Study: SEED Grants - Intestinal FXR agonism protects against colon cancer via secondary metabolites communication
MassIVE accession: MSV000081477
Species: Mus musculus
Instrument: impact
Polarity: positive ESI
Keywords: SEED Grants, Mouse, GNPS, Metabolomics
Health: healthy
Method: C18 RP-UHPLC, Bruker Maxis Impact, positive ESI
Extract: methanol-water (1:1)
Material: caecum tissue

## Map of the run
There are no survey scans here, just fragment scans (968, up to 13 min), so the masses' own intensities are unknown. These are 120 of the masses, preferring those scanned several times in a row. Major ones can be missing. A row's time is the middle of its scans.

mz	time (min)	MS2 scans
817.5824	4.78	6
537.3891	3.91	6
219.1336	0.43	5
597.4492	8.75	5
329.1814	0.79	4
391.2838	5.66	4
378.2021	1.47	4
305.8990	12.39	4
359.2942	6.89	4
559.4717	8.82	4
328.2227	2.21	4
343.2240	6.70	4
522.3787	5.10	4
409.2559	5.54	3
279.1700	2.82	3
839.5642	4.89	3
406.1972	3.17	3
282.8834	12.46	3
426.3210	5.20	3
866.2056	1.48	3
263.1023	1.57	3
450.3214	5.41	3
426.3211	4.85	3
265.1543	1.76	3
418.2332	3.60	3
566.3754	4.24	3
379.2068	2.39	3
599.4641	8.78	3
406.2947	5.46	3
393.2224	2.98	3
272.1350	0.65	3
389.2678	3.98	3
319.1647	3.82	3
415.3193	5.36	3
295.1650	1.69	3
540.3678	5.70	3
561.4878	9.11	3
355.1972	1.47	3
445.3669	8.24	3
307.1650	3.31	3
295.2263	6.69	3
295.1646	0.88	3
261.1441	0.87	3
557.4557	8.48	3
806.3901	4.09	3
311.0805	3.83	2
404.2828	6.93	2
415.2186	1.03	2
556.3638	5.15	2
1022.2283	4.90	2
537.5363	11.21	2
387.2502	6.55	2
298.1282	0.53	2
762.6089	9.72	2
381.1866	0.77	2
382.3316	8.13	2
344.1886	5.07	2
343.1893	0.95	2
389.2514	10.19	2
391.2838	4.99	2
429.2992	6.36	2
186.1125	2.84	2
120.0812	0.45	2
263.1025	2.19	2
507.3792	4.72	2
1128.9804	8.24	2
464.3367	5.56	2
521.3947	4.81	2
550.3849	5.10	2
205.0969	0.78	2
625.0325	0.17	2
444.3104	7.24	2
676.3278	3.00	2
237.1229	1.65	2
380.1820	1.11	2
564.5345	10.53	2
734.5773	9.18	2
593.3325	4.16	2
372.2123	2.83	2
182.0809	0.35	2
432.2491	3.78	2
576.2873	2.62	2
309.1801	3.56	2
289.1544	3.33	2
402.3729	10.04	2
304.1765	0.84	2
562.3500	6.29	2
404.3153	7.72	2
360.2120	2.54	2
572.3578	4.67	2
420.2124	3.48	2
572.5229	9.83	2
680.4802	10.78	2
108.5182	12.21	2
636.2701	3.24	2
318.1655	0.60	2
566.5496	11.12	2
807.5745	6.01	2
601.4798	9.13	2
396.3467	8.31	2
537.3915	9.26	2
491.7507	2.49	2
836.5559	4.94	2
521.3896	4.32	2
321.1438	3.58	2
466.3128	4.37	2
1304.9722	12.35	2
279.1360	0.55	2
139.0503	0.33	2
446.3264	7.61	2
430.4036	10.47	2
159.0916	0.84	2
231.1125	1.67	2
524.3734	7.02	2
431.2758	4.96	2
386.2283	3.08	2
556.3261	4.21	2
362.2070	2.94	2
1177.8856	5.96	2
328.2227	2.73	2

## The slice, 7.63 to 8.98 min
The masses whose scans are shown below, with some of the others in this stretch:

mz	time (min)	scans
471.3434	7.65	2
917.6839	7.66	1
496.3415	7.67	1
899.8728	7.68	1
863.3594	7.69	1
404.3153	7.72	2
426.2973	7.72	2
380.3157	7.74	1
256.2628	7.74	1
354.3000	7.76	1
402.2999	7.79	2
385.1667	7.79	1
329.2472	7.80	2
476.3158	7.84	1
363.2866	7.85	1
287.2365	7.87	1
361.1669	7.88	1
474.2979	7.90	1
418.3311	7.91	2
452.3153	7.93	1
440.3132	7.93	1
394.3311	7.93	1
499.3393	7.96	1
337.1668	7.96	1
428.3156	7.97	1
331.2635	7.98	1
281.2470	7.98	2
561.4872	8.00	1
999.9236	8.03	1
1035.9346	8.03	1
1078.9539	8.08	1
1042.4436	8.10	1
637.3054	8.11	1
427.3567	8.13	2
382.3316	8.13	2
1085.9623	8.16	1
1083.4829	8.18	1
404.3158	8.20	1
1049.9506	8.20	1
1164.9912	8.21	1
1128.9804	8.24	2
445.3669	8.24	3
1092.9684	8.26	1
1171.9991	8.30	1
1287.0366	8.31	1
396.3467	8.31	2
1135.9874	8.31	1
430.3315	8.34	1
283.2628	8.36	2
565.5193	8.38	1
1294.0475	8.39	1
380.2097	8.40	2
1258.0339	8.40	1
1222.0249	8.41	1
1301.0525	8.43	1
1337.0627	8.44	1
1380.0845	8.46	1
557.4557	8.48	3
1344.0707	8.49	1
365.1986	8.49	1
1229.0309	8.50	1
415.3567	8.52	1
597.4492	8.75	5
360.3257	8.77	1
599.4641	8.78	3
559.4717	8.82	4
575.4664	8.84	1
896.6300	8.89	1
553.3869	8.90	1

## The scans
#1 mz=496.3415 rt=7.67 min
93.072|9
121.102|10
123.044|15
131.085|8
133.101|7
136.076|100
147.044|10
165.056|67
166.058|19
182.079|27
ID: C31H46NO4+; most likely C31H45NO4 as [M+H]+. No structure assigned. This scan alone may not settle the call.
Peak formulas, by exact mass: 147.044: C9H7O2+; 136.076: C8H10NO+; 133.101: C10H13+; 131.085: C10H11+; 123.044: C7H7O2+; 121.102: C9H13+

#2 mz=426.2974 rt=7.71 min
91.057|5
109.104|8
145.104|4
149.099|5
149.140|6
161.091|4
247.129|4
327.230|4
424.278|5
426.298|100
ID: Composition C25H41NNaO3+; not identified further. Another ion of the same compound would help confirm this.

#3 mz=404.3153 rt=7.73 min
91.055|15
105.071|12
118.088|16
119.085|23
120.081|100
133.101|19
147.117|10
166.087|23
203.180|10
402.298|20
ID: [M+H]+ of C25H41NO3; probably Phe-C16:0, CCCCCCCCCCCCCCCC(=O)NC(Cc1ccccc1)C(=O)O or a near isomer.
Peak formulas, by exact mass: 203.180: C15H23+; 166.087: C9H12NO2+; 147.117: C11H15+; 133.101: C10H13+; 120.081: C8H10N+; 119.085: C9H11+; 91.055: C7H7+
Ranked candidates for C25H41NO3 [M+H]+: Phe-C16:0, CCCCCCCCCCCCCCCC(=O)NC(Cc1ccccc1)C(=O)O (0.24); not listed (0.76)

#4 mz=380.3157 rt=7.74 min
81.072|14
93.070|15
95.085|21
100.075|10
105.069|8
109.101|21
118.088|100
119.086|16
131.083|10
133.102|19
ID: Composition C23H42NO3+; not identified further.

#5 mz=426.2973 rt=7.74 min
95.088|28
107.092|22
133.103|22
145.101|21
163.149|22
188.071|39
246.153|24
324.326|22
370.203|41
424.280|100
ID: Elutes with scan 3, and together they fit one molecule, C25H41NO3, as [M+H]+ there and [M+Na]+ here. That would make the ion C25H41NNaO3+.

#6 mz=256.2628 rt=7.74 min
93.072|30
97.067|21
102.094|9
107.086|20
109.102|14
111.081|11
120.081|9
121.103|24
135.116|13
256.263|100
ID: Tentative composition C16H34NO+. This scan alone may not settle the call.

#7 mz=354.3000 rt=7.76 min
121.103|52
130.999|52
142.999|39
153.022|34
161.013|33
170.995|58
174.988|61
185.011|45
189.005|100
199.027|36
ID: Tentative composition C21H40NO3+. This scan alone may not settle the call. Much of the strong signal is not assigned to this ion.

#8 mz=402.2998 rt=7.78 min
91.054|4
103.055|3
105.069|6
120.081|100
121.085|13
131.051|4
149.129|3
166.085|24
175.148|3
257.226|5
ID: C25H40NO3+; most likely C25H39NO3 as [M+H]+. No structure assigned. This scan alone may not settle the call.
Peak formulas, by exact mass: 257.226: C19H29+; 120.081: C8H10N+; 105.069: C8H9+; 91.054: C7H7+

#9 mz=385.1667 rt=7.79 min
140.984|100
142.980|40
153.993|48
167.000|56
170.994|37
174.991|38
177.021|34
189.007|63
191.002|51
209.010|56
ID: Reads as metal adduct ion.

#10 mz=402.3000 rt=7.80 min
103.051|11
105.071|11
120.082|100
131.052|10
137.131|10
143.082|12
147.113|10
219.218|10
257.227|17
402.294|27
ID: C25H40NO3+; most likely C25H39NO3 as [M+H]+. No structure assigned.
Peak formulas, by exact mass: 257.227: C19H29+; 120.082: C8H10N+

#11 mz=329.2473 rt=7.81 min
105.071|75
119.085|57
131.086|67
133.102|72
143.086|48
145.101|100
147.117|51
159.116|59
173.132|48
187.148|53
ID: Composition C22H33O2+; not identified further.
Peak formulas, by exact mass: 187.148: C14H19+; 173.132: C13H17+; 147.117: C11H15+; 145.101: C11H13+; 143.086: C11H11+; 133.102: C10H13+; 131.086: C10H11+; 119.085: C9H11+

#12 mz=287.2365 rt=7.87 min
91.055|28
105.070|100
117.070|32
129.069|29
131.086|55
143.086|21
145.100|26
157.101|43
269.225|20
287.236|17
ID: Composition C20H31O+; not identified further.
Peak formulas, by exact mass: 287.236: C20H31O+ (precursor); 157.101: C12H13+; 143.086: C11H11+; 131.086: C10H11+; 117.070: C9H9+; 105.070: C8H9+

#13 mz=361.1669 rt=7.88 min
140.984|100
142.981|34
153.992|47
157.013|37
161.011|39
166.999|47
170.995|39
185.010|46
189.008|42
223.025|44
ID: Reads as metal adduct ion.

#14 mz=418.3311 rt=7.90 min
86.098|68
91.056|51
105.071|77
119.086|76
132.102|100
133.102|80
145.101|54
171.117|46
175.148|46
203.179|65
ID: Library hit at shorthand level: FA 20:4 amide of leucine | C26H43NO3 | [M+H]+.
Peak formulas, by exact mass: 203.179: C15H23+; 175.148: C13H19+; 171.117: C13H15+; 145.101: C11H13+; 133.102: C10H13+; 132.102: C6H14NO2+; 119.086: C9H11+

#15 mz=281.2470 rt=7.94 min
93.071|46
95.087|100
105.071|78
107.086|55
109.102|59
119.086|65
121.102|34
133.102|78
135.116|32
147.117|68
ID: Composition C18H33O2+; not identified further. This scan alone may not settle the call.
Peak formulas, by exact mass: 147.117: C11H15+; 133.102: C10H13+; 121.102: C9H13+; 119.086: C9H11+; 109.102: C8H13+; 107.086: C8H11+; 105.071: C8H9+; 93.071: C7H9+

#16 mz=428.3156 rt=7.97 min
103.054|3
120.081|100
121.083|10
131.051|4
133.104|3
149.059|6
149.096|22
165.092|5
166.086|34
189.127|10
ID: C27H42NO3+; most likely C27H41NO3 as [M+H]+. No structure assigned.
Peak formulas, by exact mass: 189.127: C13H17O+; 166.086: C9H12NO2+; 149.096: C10H13O+; 149.059: C9H9O2+; 120.081: C8H10N+

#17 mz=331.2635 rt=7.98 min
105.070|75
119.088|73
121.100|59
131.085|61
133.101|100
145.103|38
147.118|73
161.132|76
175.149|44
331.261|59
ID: Composition C22H35O2+; not identified further.
Peak formulas, by exact mass: 331.261: C22H35O2+ (precursor); 175.149: C13H19+; 161.132: C12H17+; 147.118: C11H15+; 133.101: C10H13+; 131.085: C10H11+; 121.100: C9H13+; 105.070: C8H9+

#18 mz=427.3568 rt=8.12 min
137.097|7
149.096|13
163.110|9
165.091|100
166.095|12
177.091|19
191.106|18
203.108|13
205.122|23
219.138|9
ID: Composition C29H47O2+; not identified further. Class: Prenol lipids.
Peak formulas, by exact mass: 219.138: C14H19O2+; 205.122: C13H17O2+; 191.106: C12H15O2+; 177.091: C11H13O2+; 165.091: C10H13O2+; 149.096: C10H13O+; 137.097: C9H13O+
Ranked candidates for C29H46O2 [M+H]+: CC(C)=CCCC(C)=CCCC(C)CCCC1(C)CCc2c(C)c(O)c(C)c(C)c2O1 (0.48); not listed (0.52)

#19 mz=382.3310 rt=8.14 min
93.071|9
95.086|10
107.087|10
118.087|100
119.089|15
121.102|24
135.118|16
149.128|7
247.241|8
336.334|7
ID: Tentatively the lipid FA 18:1 amide of valine (C23H43NO3, [M+H]+).
Peak formulas, by exact mass: 135.118: C10H15+; 118.087: C5H12NO2+; 95.086: C7H11+

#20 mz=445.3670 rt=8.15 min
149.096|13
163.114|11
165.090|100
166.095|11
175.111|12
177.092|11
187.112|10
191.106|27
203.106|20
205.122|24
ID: Tentative composition C29H49O3+. Another ion of the same compound would help confirm this.
Peak formulas, by exact mass: 205.122: C13H17O2+; 203.106: C13H15O2+; 191.106: C12H15O2+; 187.112: C13H15O+; 165.090: C10H13O2+; 149.096: C10H13O+

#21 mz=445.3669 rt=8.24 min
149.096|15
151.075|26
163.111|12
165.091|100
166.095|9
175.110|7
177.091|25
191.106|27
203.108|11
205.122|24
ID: Composition C29H49O3+; not identified further.
Peak formulas, by exact mass: 205.122: C13H17O2+; 177.091: C11H13O2+; 165.091: C10H13O2+; 163.111: C11H15O+; 151.075: C9H11O2+; 149.096: C10H13O+
Ranked candidates for C29H48O3 [M+H]+: Cc1c(C)c2c(c(C)c1O)CC(=O)C(C)(CCCC(C)CCCC(C)CCCC(C)C)O2 (0.07); Cc1c(C)c2c(c(C)c1O)CCC(C)(CCCC(C)CCCC(C)CCCC(C)C=O)O2 (in silico) (0.05); not listed (0.88)

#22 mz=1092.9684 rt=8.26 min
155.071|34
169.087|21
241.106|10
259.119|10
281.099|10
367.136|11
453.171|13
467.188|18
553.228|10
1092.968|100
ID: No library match. No confident formula. Small ions: 169.087 C9H13O3+, 155.071 C8H11O3+.

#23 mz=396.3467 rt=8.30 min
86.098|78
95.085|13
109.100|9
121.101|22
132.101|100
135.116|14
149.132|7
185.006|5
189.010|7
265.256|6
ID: Composition C24H46NO3+; not identified further. This scan alone may not settle the call.

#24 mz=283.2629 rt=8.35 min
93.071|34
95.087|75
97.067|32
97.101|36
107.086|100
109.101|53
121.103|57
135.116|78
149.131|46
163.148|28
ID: Tentative composition C18H35O2+. This scan alone may not settle the call.

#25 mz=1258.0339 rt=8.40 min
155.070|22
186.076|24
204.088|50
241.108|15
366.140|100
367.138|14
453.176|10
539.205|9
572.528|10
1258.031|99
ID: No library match. No confident formula. Small ions: 155.070 C8H11O3+.

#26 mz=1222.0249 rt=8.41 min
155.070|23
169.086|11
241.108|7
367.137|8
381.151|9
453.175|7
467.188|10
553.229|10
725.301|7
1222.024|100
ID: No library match. No confident formula. Small ions: 169.086 C9H13O3+, 155.070 C8H11O3+.

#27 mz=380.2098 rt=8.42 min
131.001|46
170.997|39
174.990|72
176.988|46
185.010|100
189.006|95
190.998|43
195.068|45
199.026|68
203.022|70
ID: Reads as metal adduct ion.

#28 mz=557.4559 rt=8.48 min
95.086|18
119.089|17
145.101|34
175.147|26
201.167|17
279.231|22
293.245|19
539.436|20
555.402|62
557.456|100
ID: Tentative composition C36H61O4+.

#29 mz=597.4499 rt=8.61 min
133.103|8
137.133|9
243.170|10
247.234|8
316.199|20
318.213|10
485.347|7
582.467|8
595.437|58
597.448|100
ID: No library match. No confident formula.

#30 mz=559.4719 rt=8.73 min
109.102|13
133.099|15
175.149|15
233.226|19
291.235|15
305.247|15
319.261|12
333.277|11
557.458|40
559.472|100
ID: Composition C36H63O4+; not identified further.

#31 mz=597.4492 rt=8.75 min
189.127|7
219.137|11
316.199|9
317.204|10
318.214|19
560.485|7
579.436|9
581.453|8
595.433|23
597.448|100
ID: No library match. No confident formula.

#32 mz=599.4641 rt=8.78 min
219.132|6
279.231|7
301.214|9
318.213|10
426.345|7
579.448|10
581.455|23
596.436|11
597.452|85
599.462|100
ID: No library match. No confident formula. Precursor loses H2O to 581.455.

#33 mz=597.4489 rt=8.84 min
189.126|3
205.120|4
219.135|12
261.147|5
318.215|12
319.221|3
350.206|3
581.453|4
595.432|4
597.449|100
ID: Composition C36H62NaO5+; not identified further. Another ion of the same compound would help confirm this.
Peak formulas, by exact mass: 597.449: C36H62NaO5+ (precursor); 261.147: C14H22NaO3+; 219.135: C12H20NaO2+; 205.120: C11H18NaO2+

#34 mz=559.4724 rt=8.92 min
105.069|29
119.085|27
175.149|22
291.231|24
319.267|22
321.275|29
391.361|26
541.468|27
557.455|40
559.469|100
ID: Tentative composition C36H63O4+.

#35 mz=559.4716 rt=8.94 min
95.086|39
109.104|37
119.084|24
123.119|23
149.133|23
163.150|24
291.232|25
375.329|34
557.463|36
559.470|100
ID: Composition C36H63O4+; not identified further.

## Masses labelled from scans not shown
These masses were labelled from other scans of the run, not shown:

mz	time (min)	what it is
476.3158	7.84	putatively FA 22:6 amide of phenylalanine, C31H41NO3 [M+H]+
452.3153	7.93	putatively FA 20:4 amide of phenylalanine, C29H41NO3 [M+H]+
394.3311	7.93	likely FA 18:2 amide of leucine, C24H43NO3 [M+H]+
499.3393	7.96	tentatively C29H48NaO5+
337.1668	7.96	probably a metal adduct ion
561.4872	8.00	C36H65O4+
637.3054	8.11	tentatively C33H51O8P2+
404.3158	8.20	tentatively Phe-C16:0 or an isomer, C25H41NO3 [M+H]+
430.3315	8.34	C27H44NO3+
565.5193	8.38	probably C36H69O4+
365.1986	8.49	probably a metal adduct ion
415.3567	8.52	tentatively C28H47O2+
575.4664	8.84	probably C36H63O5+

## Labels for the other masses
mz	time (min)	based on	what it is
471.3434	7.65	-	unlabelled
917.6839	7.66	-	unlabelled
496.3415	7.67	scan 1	probably C31H45NO4 [M+H]+
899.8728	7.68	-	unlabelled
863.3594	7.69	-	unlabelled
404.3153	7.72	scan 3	likely Phe-C16:0 or an isomer, C25H41NO3 [M+H]+
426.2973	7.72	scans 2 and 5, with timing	probably [M+Na]+ of the molecule that gives 404.3153 (likely Phe-C16:0 or an isomer)
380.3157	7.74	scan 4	probably C23H42NO3+
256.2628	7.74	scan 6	tentatively C16H34NO+
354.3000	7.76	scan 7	tentatively C21H40NO3+ (the spectrum may be mixed)
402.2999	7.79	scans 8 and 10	probably C25H39NO3 [M+H]+
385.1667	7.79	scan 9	probably a metal adduct ion
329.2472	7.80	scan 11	C22H33O2+
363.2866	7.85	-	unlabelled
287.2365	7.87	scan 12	C20H31O+
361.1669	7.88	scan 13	probably a metal adduct ion
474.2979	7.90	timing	probably [M+Na]+ of the molecule that gives 452.3153 (putatively FA 20:4 amide of phenylalanine)
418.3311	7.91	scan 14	putatively FA 20:4 amide of leucine, C26H43NO3 [M+H]+
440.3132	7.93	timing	probably [M+Na]+ of the molecule that gives 418.3311 (putatively FA 20:4 amide of leucine)
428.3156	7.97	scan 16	probably C27H41NO3 [M+H]+
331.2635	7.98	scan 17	C22H35O2+
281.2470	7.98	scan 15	probably C18H33O2+
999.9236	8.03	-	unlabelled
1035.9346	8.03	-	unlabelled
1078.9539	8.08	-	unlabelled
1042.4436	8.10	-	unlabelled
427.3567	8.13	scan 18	C29H47O2+
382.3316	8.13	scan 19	tentatively FA 18:1 amide of valine, C23H43NO3 [M+H]+
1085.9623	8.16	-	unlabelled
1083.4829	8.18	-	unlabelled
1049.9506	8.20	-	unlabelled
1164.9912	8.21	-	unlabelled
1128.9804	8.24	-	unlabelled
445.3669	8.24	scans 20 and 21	tentatively C29H49O3+
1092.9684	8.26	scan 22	unlabelled
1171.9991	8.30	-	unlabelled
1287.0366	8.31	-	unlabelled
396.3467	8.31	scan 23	probably C24H46NO3+
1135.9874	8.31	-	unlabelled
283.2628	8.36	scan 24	tentatively C18H35O2+
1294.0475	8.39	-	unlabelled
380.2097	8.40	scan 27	probably a metal adduct ion
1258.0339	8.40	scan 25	unlabelled
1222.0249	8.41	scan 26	unlabelled
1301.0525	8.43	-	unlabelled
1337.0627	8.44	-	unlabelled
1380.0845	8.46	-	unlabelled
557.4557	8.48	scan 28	tentatively C36H61O4+
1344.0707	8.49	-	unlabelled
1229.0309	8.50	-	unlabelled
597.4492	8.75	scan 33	probably C36H62NaO5+
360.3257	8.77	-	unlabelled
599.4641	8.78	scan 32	unlabelled
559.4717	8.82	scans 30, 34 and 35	probably C36H63O4+
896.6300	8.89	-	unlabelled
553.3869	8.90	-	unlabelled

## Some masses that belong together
- At 7.72 min, 2 masses probably come from one molecule, likely Phe-C16:0 or an isomer (C25H41NO3): 404.3153 [M+H]+ and 426.2973 [M+Na]+.
- At 7.91 min, 2 masses probably come from one molecule, putatively FA 20:4 amide of leucine (C26H43NO3): 418.3311 [M+H]+ and 440.3132 [M+Na]+.
- At 7.93 min, 2 masses probably come from one molecule, putatively FA 20:4 amide of phenylalanine (C29H41NO3): 452.3153 [M+H]+ and 474.2979 [M+Na]+.